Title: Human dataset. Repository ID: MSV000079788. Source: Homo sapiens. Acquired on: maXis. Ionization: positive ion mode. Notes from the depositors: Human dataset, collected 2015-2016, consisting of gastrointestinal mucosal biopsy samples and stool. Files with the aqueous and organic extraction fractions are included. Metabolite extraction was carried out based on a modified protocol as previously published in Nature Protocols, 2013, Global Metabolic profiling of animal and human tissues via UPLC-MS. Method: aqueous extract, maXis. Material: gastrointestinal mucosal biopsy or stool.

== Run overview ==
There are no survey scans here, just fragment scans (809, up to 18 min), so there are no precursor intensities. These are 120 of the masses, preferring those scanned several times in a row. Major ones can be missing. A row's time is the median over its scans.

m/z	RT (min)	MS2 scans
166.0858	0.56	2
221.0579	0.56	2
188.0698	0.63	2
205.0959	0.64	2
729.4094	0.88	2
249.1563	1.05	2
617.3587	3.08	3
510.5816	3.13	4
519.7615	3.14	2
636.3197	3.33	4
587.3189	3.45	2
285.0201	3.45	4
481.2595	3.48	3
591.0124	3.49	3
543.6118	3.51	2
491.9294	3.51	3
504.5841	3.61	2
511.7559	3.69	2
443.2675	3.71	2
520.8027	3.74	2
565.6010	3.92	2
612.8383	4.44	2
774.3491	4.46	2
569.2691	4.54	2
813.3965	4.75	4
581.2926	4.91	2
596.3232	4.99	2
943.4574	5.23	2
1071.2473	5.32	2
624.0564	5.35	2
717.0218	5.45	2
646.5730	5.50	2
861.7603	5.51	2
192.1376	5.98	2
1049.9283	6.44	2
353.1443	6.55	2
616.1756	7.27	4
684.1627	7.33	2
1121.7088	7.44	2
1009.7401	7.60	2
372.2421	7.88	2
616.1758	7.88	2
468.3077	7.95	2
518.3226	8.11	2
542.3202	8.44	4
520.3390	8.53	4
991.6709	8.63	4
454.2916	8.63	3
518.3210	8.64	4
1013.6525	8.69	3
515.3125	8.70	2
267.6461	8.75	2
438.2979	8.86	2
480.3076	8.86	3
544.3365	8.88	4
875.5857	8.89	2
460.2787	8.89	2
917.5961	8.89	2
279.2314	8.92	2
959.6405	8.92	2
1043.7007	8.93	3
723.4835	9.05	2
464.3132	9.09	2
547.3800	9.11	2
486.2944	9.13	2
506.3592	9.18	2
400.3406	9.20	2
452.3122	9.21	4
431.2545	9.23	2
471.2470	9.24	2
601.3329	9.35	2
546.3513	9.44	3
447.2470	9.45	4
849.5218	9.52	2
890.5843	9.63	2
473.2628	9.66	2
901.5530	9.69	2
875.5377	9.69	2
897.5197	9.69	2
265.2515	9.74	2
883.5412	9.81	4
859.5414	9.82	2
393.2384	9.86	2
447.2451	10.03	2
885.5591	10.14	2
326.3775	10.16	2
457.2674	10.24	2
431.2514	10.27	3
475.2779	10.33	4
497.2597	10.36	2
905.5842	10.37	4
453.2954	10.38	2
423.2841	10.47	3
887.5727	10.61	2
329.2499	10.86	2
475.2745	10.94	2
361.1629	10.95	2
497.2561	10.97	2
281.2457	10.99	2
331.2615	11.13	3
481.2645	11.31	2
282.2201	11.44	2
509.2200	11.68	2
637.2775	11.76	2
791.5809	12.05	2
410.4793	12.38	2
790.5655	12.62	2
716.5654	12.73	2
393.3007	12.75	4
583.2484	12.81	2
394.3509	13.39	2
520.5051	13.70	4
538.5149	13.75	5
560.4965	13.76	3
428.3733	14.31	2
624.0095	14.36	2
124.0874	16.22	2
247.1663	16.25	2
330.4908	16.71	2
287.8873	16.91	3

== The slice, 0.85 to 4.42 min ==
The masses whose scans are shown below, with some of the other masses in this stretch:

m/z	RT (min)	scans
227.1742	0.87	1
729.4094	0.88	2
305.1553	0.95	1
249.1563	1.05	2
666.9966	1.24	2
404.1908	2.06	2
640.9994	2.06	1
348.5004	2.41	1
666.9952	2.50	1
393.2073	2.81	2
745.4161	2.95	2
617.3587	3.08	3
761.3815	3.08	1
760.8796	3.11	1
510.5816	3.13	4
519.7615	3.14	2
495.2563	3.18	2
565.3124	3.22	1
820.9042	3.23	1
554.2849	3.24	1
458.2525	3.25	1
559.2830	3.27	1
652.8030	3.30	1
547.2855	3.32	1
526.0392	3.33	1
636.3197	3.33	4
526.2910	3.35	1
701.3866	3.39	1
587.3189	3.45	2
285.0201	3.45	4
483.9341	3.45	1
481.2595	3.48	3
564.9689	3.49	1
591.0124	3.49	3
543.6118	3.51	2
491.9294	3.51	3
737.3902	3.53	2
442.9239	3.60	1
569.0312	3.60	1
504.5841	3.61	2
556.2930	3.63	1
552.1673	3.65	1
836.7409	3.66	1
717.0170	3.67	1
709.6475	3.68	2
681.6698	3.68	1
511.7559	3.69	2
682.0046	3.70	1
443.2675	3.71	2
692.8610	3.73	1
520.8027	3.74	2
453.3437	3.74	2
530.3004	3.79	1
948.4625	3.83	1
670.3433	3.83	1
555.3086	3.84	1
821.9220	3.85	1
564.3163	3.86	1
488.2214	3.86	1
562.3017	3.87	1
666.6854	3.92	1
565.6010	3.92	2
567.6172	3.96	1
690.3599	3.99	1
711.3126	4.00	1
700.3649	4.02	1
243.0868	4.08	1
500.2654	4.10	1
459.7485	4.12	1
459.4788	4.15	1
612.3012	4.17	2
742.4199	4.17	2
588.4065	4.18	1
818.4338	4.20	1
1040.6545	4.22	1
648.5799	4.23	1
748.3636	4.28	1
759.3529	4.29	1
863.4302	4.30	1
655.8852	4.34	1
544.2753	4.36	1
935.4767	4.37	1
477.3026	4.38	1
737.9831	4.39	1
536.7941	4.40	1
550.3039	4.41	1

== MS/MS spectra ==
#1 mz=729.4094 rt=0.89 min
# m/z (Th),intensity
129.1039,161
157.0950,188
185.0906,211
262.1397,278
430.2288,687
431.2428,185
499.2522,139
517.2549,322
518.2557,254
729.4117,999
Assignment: Ion C32H57N8O11+, likely [M+H]+ of C32H56N8O11; structure open. This scan alone may not settle the call.
Assigned peaks: 185.0906 C8H13N2O3+ | 517.2549 C16H37N8O11+ | 729.4117 precursor

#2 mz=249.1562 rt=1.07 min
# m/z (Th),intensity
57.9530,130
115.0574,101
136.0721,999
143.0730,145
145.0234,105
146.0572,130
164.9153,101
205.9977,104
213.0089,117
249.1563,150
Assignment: Best ion formula, uncertain: C12H22N2NaO2+. This ion alone may not settle the call.
Assigned peaks: 136.0721 C6H11NNaO+ | 146.0572 C7H9NNaO+ | 249.1563 precursor

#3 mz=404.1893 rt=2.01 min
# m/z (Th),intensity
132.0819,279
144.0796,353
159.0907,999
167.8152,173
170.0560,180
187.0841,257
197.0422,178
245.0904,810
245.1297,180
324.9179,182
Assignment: Ion C19H26N5O5+, likely [M+H]+ of C19H25N5O5; structure open. This scan alone may not settle the call.
Assigned peaks: 132.0819 C9H10N+ | 144.0796 C10H10N+ | 159.0907 C10H11N2+ | 170.0560 C6H8N3O3+ | 245.0904 C13H13N2O3+ | 245.1297 C14H17N2O2+

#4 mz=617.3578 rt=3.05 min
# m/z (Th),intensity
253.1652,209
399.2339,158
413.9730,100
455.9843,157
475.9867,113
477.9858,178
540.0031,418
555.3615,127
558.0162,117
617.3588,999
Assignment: Best ion formula, uncertain: C26H49N8O9+. This scan alone may not settle the call.

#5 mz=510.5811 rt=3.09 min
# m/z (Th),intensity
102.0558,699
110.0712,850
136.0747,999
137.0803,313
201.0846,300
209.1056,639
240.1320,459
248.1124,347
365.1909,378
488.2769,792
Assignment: By mass alone: 102.0558 C4H8NO2+.

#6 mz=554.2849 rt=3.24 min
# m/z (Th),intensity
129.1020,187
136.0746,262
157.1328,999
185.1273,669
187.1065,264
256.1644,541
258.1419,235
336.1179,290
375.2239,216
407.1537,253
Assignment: No confident match or formula.

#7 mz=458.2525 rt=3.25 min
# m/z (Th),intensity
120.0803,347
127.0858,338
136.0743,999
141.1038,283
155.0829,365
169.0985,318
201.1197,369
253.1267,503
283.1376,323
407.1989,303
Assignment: By mass alone: 120.0803 C8H10N+. Possible markers: 120.0803 (phenylalanine immonium).

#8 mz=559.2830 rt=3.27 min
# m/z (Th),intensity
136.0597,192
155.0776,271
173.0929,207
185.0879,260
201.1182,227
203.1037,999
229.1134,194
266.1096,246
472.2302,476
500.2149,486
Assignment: Unassigned.

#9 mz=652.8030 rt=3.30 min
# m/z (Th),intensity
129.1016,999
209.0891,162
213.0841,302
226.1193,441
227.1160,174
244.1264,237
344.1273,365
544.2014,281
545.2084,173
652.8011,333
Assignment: Unassigned.

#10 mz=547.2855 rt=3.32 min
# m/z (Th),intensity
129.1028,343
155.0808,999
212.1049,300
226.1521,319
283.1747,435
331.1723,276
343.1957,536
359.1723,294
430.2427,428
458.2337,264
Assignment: Not annotated.

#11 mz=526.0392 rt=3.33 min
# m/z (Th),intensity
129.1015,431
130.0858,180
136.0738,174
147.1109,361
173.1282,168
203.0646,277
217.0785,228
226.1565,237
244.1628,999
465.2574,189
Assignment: Not annotated.

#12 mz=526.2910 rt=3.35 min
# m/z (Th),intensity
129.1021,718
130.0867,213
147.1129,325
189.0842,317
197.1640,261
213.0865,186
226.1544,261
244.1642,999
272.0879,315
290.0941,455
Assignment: By mass alone: 130.0867 C6H12NO2+.

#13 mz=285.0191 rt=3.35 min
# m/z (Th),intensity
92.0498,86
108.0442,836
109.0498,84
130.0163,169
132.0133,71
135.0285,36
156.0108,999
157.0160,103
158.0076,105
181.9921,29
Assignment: [M+H]+ of C10H9ClN4O2S, probably Sulfachloropyridazine, Nc1ccc(S(=O)(=O)Nc2ccc(Cl)nn2)cc1.
Assigned peaks: 92.0498 C6H6N+ from *c1ccc(N)cc1 | 108.0442 C6H6NO+ | 130.0163 C4H5ClN3+ from *Nc1ccc(Cl)nn1 | 156.0108 C6H6NO2S+ from *S(=O)(=O)c1ccc(N)cc1
Possible structures for C10H9ClN4O2S [M+H]+ (probability): Sulfachloropyridazine, Nc1ccc(S(=O)(=O)Nc2ccc(Cl)nn2)cc1: 0.75 | Sulfaclozine, Nc1ccc(S(=O)(=O)Nc2cncc(Cl)n2)cc1: 0.04 | something else: 0.21

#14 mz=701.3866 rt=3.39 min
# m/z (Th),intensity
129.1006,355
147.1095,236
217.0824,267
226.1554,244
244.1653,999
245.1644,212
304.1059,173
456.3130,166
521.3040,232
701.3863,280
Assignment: Unknown.

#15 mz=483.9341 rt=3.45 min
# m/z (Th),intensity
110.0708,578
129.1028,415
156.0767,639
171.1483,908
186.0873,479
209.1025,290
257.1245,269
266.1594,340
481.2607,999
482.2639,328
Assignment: Unassigned.

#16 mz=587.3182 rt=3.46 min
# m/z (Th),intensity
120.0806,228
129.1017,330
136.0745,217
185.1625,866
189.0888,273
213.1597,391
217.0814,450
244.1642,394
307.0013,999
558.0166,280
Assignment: By mass alone: 120.0806 C8H10N+. Possible markers: 120.0806 (phenylalanine immonium).

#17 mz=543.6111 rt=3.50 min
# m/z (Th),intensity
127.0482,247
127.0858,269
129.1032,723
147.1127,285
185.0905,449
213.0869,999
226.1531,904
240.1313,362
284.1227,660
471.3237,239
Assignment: Unknown.

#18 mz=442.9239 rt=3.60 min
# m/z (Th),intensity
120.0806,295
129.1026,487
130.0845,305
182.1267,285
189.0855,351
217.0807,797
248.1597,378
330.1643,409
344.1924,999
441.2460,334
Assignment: By mass alone: 120.0806 C8H10N+. Possible markers: 120.0806 (phenylalanine immonium).

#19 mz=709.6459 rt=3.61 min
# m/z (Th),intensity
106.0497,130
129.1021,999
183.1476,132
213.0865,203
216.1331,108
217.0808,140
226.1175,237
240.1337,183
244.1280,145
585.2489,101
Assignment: By mass alone: 106.0497 C3H8NO3+.

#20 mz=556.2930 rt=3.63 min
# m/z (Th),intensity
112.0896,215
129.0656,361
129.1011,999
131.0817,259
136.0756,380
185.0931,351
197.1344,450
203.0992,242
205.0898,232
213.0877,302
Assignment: Unknown.

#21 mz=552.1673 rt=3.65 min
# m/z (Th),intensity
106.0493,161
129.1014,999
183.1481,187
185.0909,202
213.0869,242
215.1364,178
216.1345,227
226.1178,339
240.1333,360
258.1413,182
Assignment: By mass alone: 106.0493 C3H8NO3+.

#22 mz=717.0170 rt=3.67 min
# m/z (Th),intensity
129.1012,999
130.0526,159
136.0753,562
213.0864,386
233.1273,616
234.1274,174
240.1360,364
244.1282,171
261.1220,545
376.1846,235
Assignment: No annotation.

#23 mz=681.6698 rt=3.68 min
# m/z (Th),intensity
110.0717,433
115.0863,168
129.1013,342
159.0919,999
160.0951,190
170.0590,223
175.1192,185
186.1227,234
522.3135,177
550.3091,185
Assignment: By mass alone: 115.0863 C5H11N2O+.

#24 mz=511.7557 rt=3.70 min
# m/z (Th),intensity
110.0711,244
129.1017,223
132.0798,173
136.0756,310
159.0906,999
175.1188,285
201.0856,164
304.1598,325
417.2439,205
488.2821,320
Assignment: No confident match or formula.

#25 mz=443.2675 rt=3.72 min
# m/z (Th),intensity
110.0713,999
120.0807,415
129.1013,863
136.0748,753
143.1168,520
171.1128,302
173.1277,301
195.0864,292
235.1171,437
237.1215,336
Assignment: By mass alone: 120.0807 C8H10N+. Possible markers: 120.0807 (phenylalanine immonium).

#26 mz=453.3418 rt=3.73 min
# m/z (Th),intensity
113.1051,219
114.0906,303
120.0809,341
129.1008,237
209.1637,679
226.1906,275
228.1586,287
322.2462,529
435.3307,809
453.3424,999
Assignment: Ion formula C24H45N4O4+; adduct and structure open. This scan alone may not settle the call.
Assigned peaks: 114.0906 C6H12NO+ | 120.0809 C8H10N+ | 209.1637 C12H21N2O+ | 226.1906 C12H24N3O+ | 228.1586 C12H22NO3+ | 322.2462 C18H32N3O2+ | 435.3307 C24H43N4O3+ (H2O lost) | 453.3424 precursor

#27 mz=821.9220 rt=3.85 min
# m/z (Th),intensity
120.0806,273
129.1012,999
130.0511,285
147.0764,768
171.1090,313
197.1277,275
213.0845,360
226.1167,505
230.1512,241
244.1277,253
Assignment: By mass alone: 120.0806 C8H10N+. Possible markers: 120.0806 (phenylalanine immonium).

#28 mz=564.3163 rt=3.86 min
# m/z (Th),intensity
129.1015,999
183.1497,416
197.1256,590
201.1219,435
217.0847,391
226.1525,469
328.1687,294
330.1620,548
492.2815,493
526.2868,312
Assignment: Unassigned.

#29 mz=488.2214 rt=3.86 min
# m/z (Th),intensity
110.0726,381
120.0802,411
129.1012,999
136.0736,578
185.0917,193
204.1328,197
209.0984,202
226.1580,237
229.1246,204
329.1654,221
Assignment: No annotation.

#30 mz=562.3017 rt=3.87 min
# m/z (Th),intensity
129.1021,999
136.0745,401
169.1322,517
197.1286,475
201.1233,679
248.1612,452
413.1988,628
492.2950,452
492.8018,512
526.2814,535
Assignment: Best ion formula, uncertain: C24H44N5O10+. This spectrum alone may not be enough to confirm it.
Assigned peaks: 136.0745 C8H10NO+ | 169.1322 C9H17N2O+ | 197.1286 C10H17N2O2+ | 201.1233 C9H17N2O3+ | 248.1612 C10H22N3O4+
Possible structures for C24H43N5O10 [M+H]+ (probability): CC(=O)N(O)CCCCCNC(=O)CCC(=O)N(O)CCCCCNC(=O)CCC(=O)N(O)CCCC(=O)O (in silico): 0.13 | something else: 0.87

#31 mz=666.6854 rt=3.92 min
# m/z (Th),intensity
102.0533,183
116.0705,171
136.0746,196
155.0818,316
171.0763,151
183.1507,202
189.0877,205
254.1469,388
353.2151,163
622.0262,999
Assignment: By mass alone: 116.0705 C5H10NO2+.

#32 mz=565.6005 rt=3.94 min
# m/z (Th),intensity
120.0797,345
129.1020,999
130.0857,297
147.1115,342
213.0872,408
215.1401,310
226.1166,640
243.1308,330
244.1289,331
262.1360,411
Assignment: By mass alone: 147.1115 C6H15N2O2+.

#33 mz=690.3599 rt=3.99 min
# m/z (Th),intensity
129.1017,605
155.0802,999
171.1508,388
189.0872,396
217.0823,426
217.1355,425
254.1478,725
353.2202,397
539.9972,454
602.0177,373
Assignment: Unassigned.

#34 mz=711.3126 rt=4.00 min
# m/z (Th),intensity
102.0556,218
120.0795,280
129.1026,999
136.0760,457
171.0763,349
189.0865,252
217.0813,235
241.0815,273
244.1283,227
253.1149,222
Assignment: By mass alone: 102.0556 C4H8NO2+.

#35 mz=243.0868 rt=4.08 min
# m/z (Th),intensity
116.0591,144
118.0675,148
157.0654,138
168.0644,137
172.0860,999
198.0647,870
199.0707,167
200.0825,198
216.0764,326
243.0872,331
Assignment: [M+H]+ of C12H10N4O2, probably lumichrome, Cc1cc2nc3[nH]c(=O)[nH]c(=O)c3nc2cc1C.
Assigned peaks: 172.0860 C10H10N3+ (C2HNO2 lost) | 198.0647 C11H8N3O+ (CH3NO lost) | 200.0825 C11H10N3O+ (HNCO lost) | 216.0764 C11H10N3O2+ (HCN lost) | 243.0872 precursor
Possible structures for C12H10N4O2 [M+H]+ (probability): lumichrome, Cc1cc2nc3[nH]c(=O)[nH]c(=O)c3nc2cc1C: 0.85 | something else: 0.15

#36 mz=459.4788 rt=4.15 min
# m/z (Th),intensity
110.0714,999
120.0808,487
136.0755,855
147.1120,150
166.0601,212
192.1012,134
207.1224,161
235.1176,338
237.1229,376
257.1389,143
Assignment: By mass alone: 147.1120 C6H15N2O2+, 120.0808 C8H10N+. Possible markers: 120.0808 (phenylalanine immonium).

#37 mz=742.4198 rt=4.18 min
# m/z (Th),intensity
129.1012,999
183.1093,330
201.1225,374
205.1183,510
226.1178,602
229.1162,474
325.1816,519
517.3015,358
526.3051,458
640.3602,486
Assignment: Unassigned.

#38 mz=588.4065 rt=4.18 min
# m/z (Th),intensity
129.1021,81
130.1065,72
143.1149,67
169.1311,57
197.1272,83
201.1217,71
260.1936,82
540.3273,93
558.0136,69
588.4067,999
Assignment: Ion C30H55N5NaO5+, likely [M+Na]+ of C30H55N5O5; structure open. This ion alone may not settle the call.
Assigned peaks: 169.1311 C7H18N2NaO+ | 588.4067 precursor

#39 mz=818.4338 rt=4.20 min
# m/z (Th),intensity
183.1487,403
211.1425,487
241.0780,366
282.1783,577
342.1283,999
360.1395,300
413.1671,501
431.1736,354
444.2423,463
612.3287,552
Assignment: Unknown.

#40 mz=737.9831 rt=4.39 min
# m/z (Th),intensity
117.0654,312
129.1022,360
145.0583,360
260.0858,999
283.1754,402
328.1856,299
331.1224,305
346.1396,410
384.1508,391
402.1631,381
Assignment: Unknown.

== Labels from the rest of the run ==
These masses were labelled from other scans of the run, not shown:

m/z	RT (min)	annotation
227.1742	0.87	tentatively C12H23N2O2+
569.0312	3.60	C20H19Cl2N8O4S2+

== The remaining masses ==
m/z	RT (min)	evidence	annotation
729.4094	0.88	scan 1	probably C32H56N8O11 [M+H]+
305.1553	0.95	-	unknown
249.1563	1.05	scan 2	tentatively C12H22N2NaO2+
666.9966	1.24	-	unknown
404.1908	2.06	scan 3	probably C19H25N5O5 [M+H]+
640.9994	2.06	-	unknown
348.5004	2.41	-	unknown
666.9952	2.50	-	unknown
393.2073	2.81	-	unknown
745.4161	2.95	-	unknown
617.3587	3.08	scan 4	tentatively C26H49N8O9+
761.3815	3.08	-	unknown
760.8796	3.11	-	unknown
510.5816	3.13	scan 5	unknown
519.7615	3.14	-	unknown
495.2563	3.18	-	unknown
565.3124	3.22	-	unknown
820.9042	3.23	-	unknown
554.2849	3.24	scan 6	unknown
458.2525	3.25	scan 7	unknown
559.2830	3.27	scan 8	unknown
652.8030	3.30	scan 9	unknown
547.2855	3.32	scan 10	unknown
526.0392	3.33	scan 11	unknown
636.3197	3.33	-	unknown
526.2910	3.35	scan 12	unknown
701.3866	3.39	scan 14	unknown
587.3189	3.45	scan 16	unknown
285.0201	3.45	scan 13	likely Sulfachloropyridazine, C10H9ClN4O2S [M+H]+, often an added standard
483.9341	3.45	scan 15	unknown
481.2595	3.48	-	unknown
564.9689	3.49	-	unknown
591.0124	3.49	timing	probably [2M+Na]+ of the molecule that gives 285.0201 (likely Sulfachloropyridazine), often an added standard
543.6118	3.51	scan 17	unknown
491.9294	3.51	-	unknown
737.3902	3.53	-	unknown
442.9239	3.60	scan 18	unknown
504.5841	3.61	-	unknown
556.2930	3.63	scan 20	unknown
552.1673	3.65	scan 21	unknown
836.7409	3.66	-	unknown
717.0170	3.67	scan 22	unknown
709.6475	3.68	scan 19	unknown
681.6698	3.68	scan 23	unknown
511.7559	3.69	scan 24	unknown
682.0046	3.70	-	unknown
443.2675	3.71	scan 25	unknown
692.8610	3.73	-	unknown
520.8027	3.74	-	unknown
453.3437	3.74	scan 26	probably C24H45N4O4+
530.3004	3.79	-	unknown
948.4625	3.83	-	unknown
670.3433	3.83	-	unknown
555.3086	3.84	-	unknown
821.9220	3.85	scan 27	unknown
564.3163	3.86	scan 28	unknown
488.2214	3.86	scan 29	unknown
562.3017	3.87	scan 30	tentatively C24H44N5O10+
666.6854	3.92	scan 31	unknown
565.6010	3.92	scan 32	unknown
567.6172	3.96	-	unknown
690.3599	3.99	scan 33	unknown
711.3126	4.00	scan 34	unknown
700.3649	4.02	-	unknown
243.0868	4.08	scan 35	likely lumichrome, C12H10N4O2 [M+H]+
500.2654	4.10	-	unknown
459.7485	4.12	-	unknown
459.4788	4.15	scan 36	unknown
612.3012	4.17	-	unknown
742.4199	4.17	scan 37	unknown
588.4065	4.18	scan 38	probably C30H55N5O5 [M+Na]+
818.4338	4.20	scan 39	unknown
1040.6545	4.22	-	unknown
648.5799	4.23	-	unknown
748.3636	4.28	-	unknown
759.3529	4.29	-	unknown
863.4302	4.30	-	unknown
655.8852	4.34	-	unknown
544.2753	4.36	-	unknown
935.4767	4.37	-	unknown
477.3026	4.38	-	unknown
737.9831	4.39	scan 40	unknown
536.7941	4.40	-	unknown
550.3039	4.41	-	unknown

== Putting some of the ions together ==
- At 3.45 min, 2 masses probably come from one molecule, likely Sulfachloropyridazine (C10H9ClN4O2S), often an added standard: 285.0201 [M+H]+ and 591.0124 [2M+Na]+.